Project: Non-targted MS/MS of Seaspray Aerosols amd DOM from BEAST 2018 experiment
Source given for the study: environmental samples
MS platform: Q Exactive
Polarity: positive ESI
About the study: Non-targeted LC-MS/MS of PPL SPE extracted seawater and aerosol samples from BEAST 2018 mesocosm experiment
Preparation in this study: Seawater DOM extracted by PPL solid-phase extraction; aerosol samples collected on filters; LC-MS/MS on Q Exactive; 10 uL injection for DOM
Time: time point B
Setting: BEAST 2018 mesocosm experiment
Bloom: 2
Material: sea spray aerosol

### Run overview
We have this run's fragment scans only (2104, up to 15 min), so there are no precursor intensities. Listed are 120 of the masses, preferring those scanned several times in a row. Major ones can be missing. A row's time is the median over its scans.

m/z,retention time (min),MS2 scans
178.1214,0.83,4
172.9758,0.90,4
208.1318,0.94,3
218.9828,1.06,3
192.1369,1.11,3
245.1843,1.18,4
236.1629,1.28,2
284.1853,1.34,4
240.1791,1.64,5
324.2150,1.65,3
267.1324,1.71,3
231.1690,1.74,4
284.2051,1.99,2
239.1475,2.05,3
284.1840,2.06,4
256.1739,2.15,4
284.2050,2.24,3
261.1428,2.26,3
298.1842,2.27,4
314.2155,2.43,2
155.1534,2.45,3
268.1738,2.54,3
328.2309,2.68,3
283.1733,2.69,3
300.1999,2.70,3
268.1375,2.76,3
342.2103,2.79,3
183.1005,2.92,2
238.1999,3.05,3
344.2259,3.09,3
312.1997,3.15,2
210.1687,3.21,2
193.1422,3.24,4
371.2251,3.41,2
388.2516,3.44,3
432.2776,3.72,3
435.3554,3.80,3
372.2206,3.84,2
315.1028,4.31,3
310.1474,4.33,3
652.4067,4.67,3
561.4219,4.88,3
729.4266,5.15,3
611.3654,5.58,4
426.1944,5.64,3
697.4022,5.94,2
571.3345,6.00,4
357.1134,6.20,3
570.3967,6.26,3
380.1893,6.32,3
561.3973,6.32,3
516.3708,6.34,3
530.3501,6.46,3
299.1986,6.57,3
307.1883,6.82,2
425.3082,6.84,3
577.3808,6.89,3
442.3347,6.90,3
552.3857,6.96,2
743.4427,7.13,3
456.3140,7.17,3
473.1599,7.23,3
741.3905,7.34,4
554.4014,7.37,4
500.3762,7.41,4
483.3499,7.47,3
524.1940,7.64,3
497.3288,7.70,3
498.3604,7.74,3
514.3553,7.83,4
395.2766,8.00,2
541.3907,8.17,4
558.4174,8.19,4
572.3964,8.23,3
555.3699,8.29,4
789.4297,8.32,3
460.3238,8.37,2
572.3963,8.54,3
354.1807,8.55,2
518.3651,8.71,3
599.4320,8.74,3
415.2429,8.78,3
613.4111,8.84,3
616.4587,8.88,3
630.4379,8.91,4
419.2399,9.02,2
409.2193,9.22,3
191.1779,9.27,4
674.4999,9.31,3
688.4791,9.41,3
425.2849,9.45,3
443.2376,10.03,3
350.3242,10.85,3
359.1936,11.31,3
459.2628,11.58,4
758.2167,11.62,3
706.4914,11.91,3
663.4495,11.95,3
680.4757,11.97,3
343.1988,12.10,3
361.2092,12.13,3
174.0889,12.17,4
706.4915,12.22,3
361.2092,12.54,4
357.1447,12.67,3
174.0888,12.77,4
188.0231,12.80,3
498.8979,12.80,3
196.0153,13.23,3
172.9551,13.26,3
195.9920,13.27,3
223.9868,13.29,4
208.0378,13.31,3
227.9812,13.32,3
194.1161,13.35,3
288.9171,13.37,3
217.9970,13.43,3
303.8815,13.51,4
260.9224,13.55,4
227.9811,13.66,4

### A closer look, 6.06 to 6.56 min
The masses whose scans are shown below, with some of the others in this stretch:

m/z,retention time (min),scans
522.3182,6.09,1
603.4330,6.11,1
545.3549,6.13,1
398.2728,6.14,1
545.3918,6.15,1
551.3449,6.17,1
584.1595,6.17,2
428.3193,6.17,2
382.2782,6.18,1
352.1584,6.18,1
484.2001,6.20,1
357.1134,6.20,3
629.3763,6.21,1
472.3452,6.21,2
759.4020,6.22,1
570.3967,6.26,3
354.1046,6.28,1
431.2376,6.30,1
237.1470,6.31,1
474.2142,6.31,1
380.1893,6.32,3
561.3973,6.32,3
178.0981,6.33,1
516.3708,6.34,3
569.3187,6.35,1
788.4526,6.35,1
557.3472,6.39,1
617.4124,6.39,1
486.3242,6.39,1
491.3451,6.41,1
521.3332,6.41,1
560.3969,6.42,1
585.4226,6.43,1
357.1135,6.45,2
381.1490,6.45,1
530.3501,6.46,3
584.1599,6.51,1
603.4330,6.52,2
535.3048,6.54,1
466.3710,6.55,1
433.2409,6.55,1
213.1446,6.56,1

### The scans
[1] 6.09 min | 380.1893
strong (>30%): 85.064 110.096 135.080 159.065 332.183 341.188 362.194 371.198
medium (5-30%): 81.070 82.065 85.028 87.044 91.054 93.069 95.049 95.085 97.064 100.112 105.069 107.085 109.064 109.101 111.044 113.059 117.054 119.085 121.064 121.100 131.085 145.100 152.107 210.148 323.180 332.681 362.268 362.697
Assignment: Fragments with one fitting formula: 145.100 C11H13+, 135.080 C9H11O+, 131.085 C10H11+, 121.100 C9H13+, 121.064 C8H9O+, 119.085 C9H11+, 117.054 C5H9O3+, 113.059 C6H9O2+, 111.044 C6H7O2+, 110.096 C7H12N+, 109.101 C8H13+, 109.064 C7H9O+, 107.085 C8H11+, 105.069 C8H9+, 100.112 C6H14N+, 97.064 C6H9O+, 95.085 C7H11+, 95.049 C6H7O+, 93.069 C7H9+, 91.054 C7H7+, 87.044 C4H7O2+, 85.064 C5H9O+, 85.028 C4H5O2+, 82.065 C5H8N+, 81.070 C6H9+.

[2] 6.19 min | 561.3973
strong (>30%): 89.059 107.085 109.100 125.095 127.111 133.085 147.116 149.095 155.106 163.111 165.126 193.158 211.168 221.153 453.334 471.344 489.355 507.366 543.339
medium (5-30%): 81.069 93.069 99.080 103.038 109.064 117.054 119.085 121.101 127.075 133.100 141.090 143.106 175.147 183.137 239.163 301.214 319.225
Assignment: Precursor loses 3 H2O to 507.366. Fragments with one fitting formula: 165.126 C11H17O+, 163.111 C11H15O+, 155.106 C9H15O2+, 149.095 C10H13O+, 147.116 C11H15+, 143.106 C8H15O2+, 141.090 C8H13O2+, 133.100 C10H13+, 133.085 C6H13O3+, 127.111 C8H15O+, 127.075 C7H11O2+, 125.095 C8H13O+, 121.101 C9H13+, 119.085 C9H11+, 117.054 C5H9O3+, 109.100 C8H13+, 109.064 C7H9O+, 107.085 C8H11+, 103.038 C4H7O3+, 99.080 C6H11O+, 93.069 C7H9+, 89.059 C4H9O2+, 81.069 C6H9+. Formula candidates: C30H57O9+ 0.11.

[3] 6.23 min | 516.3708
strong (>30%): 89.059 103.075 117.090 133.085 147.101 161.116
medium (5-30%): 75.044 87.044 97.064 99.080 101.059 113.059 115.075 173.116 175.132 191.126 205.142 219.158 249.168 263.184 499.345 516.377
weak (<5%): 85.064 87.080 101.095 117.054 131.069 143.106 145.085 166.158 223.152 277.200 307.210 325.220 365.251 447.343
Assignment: C24H54NO10+; most likely C24H50O10 as [M+NH4]+. No structure assigned. Estimated probability 0.99.
Peak formulas, by exact mass: 75.044: C3H7O2+; 85.064: C5H9O+; 87.044: C4H7O2+; 89.059: C4H9O2+; 97.064: C6H9O+; 99.080: C6H11O+; 101.059: C5H9O2+; 103.075: C5H11O2+; 113.059: C6H9O2+; 115.075: C6H11O2+; 117.090: C6H13O2+; 131.069: C6H11O3+; 133.085: C6H13O3+; 145.085: C7H13O3+; 147.101: C7H15O3+; 161.116: C8H17O3+; 173.116: C9H17O3+; 175.132: C9H19O3+; 191.126: C9H19O4+; 205.142: C10H21O4+; 219.158: C11H23O4+; 249.168: C12H25O5+; 263.184: C13H27O5+; 325.220: C15H33O7+; 499.345: C24H51O10+ (NH3 lost)

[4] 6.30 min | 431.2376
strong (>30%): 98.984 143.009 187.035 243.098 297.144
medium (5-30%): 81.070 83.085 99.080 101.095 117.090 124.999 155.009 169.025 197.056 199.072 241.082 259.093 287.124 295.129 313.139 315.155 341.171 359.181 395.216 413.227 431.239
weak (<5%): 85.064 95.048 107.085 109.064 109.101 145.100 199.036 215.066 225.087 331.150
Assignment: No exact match. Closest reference: a known compound, CCCCOCCOP(=O)(OCCOCCCC)OCCOCCC(C)O ([M+H]+ 415.2455), shifted by +15.9949 (+O). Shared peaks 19, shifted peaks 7. Likely C18H39O9P, observed as [M+H]+. The scaffold is a hypothesis.
Peak formulas, by exact mass: 81.070: C6H9+; 83.085: C6H11+; 85.064: C5H9O+; 95.048: C6H7O+; 98.984: H4O4P+; 99.080: C6H11O+; 101.095: C6H13O+; 117.090: C6H13O2+; 124.999: C2H6O4P+; 143.009: C2H8O5P+; 155.009: C3H8O5P+; 169.025: C4H10O5P+; 187.035: C4H12O6P+; 197.056: C6H14O5P+; 199.072: C6H16O5P+; 215.066: C6H16O6P+; 225.087: C8H18O5P+; 241.082: C8H18O6P+; 243.098: C8H20O6P+; 259.093: C8H20O7P+; 297.144: C12H26O6P+; 313.139: C12H26O7P+; 315.155: C12H28O7P+; 331.150: C12H28O8P+; 341.171: C14H30O7P+ (C4H10O2 lost); 359.181: C14H32O8P+ (C4H8O lost); 413.227: C18H38O8P+ (H2O lost); 431.239: C18H40O9P+ precursor

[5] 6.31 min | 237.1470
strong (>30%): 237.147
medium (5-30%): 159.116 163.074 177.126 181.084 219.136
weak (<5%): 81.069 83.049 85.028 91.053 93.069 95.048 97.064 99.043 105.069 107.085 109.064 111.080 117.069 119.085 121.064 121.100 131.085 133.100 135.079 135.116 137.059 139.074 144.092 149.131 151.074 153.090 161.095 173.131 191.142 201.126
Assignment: Composition C14H21O3+; not identified further. Estimated probability 1.00.
Peak formulas, by exact mass: 81.069: C6H9+; 83.049: C5H7O+; 85.028: C4H5O2+; 93.069: C7H9+; 95.048: C6H7O+; 99.043: C5H7O2+; 105.069: C8H9+; 107.085: C8H11+; 109.064: C7H9O+; 111.080: C7H11O+; 117.069: C9H9+; 119.085: C9H11+; 121.064: C8H9O+; 121.100: C9H13+; 131.085: C10H11+; 133.100: C10H13+; 135.079: C9H11O+; 135.116: C10H15+; 137.059: C8H9O2+; 139.074: C8H11O2+ (C6H10O lost); 149.131: C11H17+ (C3H4O3 lost); 151.074: C9H11O2+ (C5H10O lost); 153.090: C9H13O2+ (C5H8O lost); 159.116: C12H15+ (C2H6O3 lost); 161.095: C11H13O+ (C3H8O2 lost); 163.074: C10H11O2+ (C4H10O lost); 173.131: C13H17+ (CH2O2 + H2O lost); 177.126: C12H17O+ (C2H4O2 lost); 181.084: C10H13O3+ (C4H8 lost); 191.142: C13H19O+ (CH2O2 lost); 201.126: C14H17O+ (2 H2O lost); 219.136: C14H19O2+ (H2O lost); 237.147: C14H21O3+ precursor

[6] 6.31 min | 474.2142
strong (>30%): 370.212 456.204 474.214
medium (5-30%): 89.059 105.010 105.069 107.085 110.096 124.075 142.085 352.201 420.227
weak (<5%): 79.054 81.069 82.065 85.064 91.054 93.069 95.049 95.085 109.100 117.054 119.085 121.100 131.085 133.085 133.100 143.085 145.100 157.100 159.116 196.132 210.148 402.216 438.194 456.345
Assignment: Precursor loses H2O to 456.204, 2 H2O to 438.194. Fragments with one fitting formula: 159.116 C12H15+, 157.100 C12H13+, 145.100 C11H13+, 142.085 C7H12NO2+, 133.100 C10H13+, 133.085 C6H13O3+, 131.085 C10H11+, 124.075 C7H10NO+, 121.100 C9H13+, 119.085 C9H11+, 117.054 C5H9O3+, 110.096 C7H12N+, 109.100 C8H13+, 107.085 C8H11+, 105.069 C8H9+, 95.085 C7H11+, 95.049 C6H7O+, 93.069 C7H9+, 91.054 C7H7+, 89.059 C4H9O2+, 85.064 C5H9O+, 82.065 C5H8N+, 81.069 C6H9+, 79.054 C6H7+. Formula candidates: C24H38Cl2NO4+ 0.15.

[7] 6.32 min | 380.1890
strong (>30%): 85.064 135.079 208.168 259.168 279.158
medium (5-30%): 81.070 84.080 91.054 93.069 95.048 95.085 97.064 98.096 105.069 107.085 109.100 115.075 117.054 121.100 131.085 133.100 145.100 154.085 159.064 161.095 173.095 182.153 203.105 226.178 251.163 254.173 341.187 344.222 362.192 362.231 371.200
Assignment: Fragments with one fitting formula: 159.064 C7H11O4+, 154.085 C8H12NO2+, 145.100 C11H13+, 135.079 C9H11O+, 133.100 C10H13+, 131.085 C10H11+, 121.100 C9H13+, 117.054 C5H9O3+, 115.075 C6H11O2+, 109.100 C8H13+, 107.085 C8H11+, 105.069 C8H9+, 98.096 C6H12N+, 97.064 C6H9O+, 95.085 C7H11+, 95.048 C6H7O+, 93.069 C7H9+, 91.054 C7H7+, 85.064 C5H9O+, 84.080 C5H10N+, 81.070 C6H9+.

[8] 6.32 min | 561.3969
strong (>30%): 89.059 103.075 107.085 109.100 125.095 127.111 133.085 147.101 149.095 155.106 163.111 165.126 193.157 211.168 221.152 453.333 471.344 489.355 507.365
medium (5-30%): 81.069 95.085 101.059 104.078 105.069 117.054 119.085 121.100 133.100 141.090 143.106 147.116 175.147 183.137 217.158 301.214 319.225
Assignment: Precursor loses 3 H2O to 507.365. Fragments with one fitting formula: 165.126 C11H17O+, 163.111 C11H15O+, 155.106 C9H15O2+, 149.095 C10H13O+, 147.116 C11H15+, 147.101 C7H15O3+, 143.106 C8H15O2+, 141.090 C8H13O2+, 133.100 C10H13+, 133.085 C6H13O3+, 127.111 C8H15O+, 125.095 C8H13O+, 121.100 C9H13+, 119.085 C9H11+, 117.054 C5H9O3+, 109.100 C8H13+, 107.085 C8H11+, 105.069 C8H9+, 103.075 C5H11O2+, 101.059 C5H9O2+, 95.085 C7H11+, 89.059 C4H9O2+, 81.069 C6H9+. Formula candidates: C30H57O9+ 0.23.

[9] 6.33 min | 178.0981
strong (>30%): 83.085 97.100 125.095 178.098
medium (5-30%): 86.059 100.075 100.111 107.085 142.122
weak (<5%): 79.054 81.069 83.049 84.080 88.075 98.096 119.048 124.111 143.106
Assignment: [M+H]+ of C8H16ClNO; best candidate, uncertain: 8-chlorooctanamide, NC(=O)CCCCCCCCl. Estimated probability 0.64.
Peak formulas, by exact mass: 79.054: C6H7+; 81.069: C6H9+; 83.085: C6H11+ (C2H6ClNO lost); 86.059: C4H8NO+ (C4H9Cl lost); 97.100: C7H13+ (CH4ClNO lost); 100.075: C5H10NO+ (C3H7Cl lost); 100.111: C6H14N+ (C2H3ClO lost); 142.122: C8H16NO+ (HCl lost); 178.098: C8H17ClNO+ precursor
Chance of each structure for C8H16ClNO [M+H]+: 8-chlorooctanamide, NC(=O)CCCCCCCCl, p=64%; not listed, p=36%

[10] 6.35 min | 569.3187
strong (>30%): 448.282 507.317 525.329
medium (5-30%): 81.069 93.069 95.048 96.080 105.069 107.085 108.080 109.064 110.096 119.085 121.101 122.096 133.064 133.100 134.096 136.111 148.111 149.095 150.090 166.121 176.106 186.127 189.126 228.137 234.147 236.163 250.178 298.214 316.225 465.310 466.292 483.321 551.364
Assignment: Tentative composition C32H45N2O7+. Estimated probability 0.61.
Peak formulas, by exact mass: 81.069: C6H9+; 93.069: C7H9+; 95.048: C6H7O+; 96.080: C6H10N+; 105.069: C8H9+; 107.085: C8H11+; 108.080: C7H10N+; 109.064: C7H9O+; 110.096: C7H12N+; 119.085: C9H11+; 121.101: C9H13+; 122.096: C8H12N+; 133.064: C9H9O+; 133.100: C10H13+; 134.096: C9H12N+; 136.111: C9H14N+; 148.111: C10H14N+; 149.095: C10H13O+; 150.090: C9H12NO+; 166.121: C10H16NO+; 176.106: C11H14NO+; 186.127: C13H16N+; 189.126: C13H17O+; 228.137: C15H18NO+; 234.147: C14H20NO2+; 236.163: C14H22NO2+; 250.178: C15H24NO2+; 298.214: C20H28NO+; 316.225: C20H30NO2+; 448.282: C29H38NO3+; 466.292: C29H40NO4+; 507.317: C31H43N2O4+ (CH2O3 lost); 525.329: C31H45N2O5+ (CO2 lost)

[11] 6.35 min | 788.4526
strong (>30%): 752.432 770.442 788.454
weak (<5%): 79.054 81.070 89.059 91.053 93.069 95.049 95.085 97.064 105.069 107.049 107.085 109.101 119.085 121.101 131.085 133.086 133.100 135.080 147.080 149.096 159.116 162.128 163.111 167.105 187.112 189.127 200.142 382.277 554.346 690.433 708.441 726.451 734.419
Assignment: C43H66NO12+; most likely C43H65NO12 as [M+H]+. No structure assigned. Estimated probability 0.73.
Peak formulas, by exact mass: 752.432: C43H62NO10+ (2 H2O lost); 770.442: C43H64NO11+ (H2O lost); 788.454: C43H66NO12+ precursor
Chance of each structure for C43H65NO12 [M+H]+: C=C(CC12CC(C)CC(O1)C1OC3(CC1O2)NCC(C)CC3C)C1OC(O)(C(O)C2CC3OC4(CCC5(CC=CC(C(=O)O)O5)O4)C(C)CC3O2)C(C)CC1C (in silico), p=12%; C=CCC1C=C(C)CC(C)CC(O)C2OC(O)(C(=O)C(=O)N3CCCCC3C(=O)OC(C(C)=CC3CCC(O)C(OC)C3)C(C)C(O)CC1=O)C(C)CC2C=O, p=8%; C=CCC1C=C(C)CC(C)CC(OC)C2OC(O)(C(=O)C(=O)N3CCCCC3C(=O)OC(C(C)=CC3CCC(O)C(=O)C3)C(C)C(O)CC1=O)C(C)CC2OC, p=3%; not listed, p=77%

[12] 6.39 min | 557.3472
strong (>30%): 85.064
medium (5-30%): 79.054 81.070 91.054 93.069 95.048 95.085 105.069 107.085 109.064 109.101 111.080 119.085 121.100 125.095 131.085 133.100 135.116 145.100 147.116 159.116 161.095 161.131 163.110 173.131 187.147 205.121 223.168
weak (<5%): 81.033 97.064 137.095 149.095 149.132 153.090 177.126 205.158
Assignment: Fragments with one fitting formula: 173.131 C13H17+, 163.110 C11H15O+, 161.131 C12H17+, 159.116 C12H15+, 147.116 C11H15+, 145.100 C11H13+, 135.116 C10H15+, 133.100 C10H13+, 131.085 C10H11+, 125.095 C8H13O+, 121.100 C9H13+, 119.085 C9H11+, 111.080 C7H11O+, 109.101 C8H13+, 109.064 C7H9O+, 107.085 C8H11+, 105.069 C8H9+, 95.085 C7H11+, 95.048 C6H7O+, 93.069 C7H9+, 91.054 C7H7+, 85.064 C5H9O+, 81.070 C6H9+, 79.054 C6H7+. Formula candidates: C30H53O7S+ 0.26.

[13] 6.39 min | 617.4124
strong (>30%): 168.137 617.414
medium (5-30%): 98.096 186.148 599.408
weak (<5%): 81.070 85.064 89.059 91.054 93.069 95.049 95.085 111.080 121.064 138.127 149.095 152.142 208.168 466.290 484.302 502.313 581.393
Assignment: Fragments with one fitting formula: 168.137 C10H18NO+, 98.096 C6H12N+. Formula candidates: C35H57N2O7+ 0.33.

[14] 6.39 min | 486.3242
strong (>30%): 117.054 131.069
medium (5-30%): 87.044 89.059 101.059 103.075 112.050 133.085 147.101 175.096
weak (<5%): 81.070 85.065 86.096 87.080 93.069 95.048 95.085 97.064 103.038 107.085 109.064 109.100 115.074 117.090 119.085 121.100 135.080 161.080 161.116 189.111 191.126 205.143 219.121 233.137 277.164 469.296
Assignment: C22H48NO10+; most likely C22H44O10 as [M+NH4]+. No structure assigned. Estimated probability 0.98.
Peak formulas, by exact mass: 87.044: C4H7O2+; 89.059: C4H9O2+; 101.059: C5H9O2+; 103.075: C5H11O2+; 117.054: C5H9O3+; 131.069: C6H11O3+; 133.085: C6H13O3+; 147.101: C7H15O3+; 161.116: C8H17O3+; 175.096: C8H15O4+
Chance of each structure for C22H44O10 [M+NH4]+: COCCOCCOCCOCCOCCOCCOCCOCCC(=O)OC(C)(C)C, p=16%; CCCCOCCOCCOCCOCCOCCOCCOCCOCCC(=O)OC, p=11%; CCOC(=O)CCOCCOCCOCCOCCOCCOCCOCCOC(C)C, p=5%; not listed, p=68%

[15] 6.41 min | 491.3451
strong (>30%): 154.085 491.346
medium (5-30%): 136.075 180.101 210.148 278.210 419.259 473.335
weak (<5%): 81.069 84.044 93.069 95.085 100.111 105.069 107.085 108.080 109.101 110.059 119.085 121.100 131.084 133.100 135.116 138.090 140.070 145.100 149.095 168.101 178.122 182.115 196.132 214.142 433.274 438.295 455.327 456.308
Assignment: Precursor loses H2O to 473.335. Fragments with one fitting formula: 168.101 C9H14NO2+, 154.085 C8H12NO2+, 136.075 C8H10NO+, 133.100 C10H13+, 108.080 C7H10N+, 107.085 C8H11+.

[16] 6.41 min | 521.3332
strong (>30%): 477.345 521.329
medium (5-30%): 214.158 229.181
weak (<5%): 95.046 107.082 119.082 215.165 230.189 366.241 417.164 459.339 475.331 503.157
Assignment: Precursor loses CO2 to 477.345. Formula candidates: C32H45N2O4+ 0.78. If right, neutral C32H44N2O4, [M+H]+. If C32H45N2O4+: assigned ions: 477.345 C31H45N2O2+, 214.158 C15H20N+.

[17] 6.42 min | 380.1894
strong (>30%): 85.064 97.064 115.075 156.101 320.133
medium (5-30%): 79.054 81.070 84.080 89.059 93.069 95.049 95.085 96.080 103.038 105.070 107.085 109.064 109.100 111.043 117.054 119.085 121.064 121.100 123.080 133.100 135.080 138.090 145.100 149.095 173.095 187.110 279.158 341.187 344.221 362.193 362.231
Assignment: Fragments with one fitting formula: 156.101 C8H14NO2+, 149.095 C10H13O+, 145.100 C11H13+, 138.090 C8H12NO+, 135.080 C9H11O+, 133.100 C10H13+, 123.080 C8H11O+, 121.100 C9H13+, 121.064 C8H9O+, 119.085 C9H11+, 117.054 C5H9O3+, 115.075 C6H11O2+, 111.043 C6H7O2+, 109.100 C8H13+, 109.064 C7H9O+, 107.085 C8H11+, 105.070 C8H9+, 103.038 C4H7O3+, 97.064 C6H9O+, 96.080 C6H10N+, 95.085 C7H11+, 95.049 C6H7O+, 93.069 C7H9+, 89.059 C4H9O2+, 85.064 C5H9O+, 84.080 C5H10N+, 81.070 C6H9+, 79.054 C6H7+.

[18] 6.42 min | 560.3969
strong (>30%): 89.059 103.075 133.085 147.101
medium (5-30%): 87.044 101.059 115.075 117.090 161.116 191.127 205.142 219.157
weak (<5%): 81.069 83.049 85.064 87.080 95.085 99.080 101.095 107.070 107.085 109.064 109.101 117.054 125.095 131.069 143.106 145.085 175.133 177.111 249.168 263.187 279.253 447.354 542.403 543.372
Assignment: C26H58NO11+; most likely C26H54O11 as [M+NH4]+. No structure assigned. Estimated probability 0.96.
Peak formulas, by exact mass: 85.064: C5H9O+; 87.044: C4H7O2+; 89.059: C4H9O2+; 101.059: C5H9O2+; 103.075: C5H11O2+; 115.075: C6H11O2+; 117.090: C6H13O2+; 131.069: C6H11O3+; 133.085: C6H13O3+; 145.085: C7H13O3+; 147.101: C7H15O3+; 161.116: C8H17O3+; 177.111: C8H17O4+; 191.127: C9H19O4+; 205.142: C10H21O4+; 219.157: C11H23O4+; 249.168: C12H25O5+

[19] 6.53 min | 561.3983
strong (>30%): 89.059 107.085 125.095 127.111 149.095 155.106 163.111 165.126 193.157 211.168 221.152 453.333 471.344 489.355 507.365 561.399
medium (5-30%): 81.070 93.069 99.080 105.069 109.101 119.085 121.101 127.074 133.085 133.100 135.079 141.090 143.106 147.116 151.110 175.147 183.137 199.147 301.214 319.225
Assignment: Fragments with one fitting formula: 165.126 C11H17O+, 163.111 C11H15O+, 155.106 C9H15O2+, 151.110 C10H15O+, 149.095 C10H13O+, 147.116 C11H15+, 143.106 C8H15O2+, 141.090 C8H13O2+, 135.079 C9H11O+, 133.100 C10H13+, 133.085 C6H13O3+, 127.111 C8H15O+, 127.074 C7H11O2+, 125.095 C8H13O+, 121.101 C9H13+, 119.085 C9H11+, 109.101 C8H13+, 107.085 C8H11+, 105.069 C8H9+, 99.080 C6H11O+, 93.069 C7H9+, 89.059 C4H9O2+, 81.070 C6H9+.

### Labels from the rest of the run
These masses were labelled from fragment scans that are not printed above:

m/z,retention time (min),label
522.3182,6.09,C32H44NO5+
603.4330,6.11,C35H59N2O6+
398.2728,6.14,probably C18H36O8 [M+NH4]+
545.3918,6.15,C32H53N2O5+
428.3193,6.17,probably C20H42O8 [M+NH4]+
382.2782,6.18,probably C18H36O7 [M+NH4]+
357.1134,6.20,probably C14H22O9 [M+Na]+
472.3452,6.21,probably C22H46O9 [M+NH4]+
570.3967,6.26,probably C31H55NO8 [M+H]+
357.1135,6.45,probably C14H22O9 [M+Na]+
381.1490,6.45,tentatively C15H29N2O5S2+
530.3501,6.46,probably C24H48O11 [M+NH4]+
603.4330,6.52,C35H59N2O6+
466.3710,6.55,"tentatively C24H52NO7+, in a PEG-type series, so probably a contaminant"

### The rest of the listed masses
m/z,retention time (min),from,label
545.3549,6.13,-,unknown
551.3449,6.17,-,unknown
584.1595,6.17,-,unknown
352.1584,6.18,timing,probably [M+NH4]+ of the molecule that gives 357.1134 (C14H22O9)
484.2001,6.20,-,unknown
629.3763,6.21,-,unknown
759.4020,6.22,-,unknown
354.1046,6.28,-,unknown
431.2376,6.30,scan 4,probably C18H39O9P [M+H]+
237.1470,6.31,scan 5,C14H21O3+
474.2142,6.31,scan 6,unknown
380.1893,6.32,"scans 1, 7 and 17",unknown
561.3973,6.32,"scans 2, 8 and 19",unknown
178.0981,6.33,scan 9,"tentatively 8-chlorooctanamide, C8H16ClNO [M+H]+"
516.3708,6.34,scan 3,probably C24H50O10 [M+NH4]+
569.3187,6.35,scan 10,tentatively C32H45N2O7+
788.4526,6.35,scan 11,probably C43H65NO12 [M+H]+
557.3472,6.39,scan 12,unknown
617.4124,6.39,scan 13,unknown
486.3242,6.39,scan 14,probably C22H44O10 [M+NH4]+
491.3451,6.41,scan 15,unknown
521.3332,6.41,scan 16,unknown
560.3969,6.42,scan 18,probably C26H54O11 [M+NH4]+
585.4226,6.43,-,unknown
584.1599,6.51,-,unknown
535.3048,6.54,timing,probably [M+Na]+ of the molecule that gives 530.3501 (C24H48O11)
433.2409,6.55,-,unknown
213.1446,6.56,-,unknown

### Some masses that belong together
- At 6.20 min, 2 masses probably come from one molecule, C14H22O9: 357.1134 [M+Na]+ and 352.1584 [M+NH4]+.
- At 6.46 min, 2 masses probably come from one molecule, C24H48O11: 530.3501 [M+NH4]+ and 535.3048 [M+Na]+.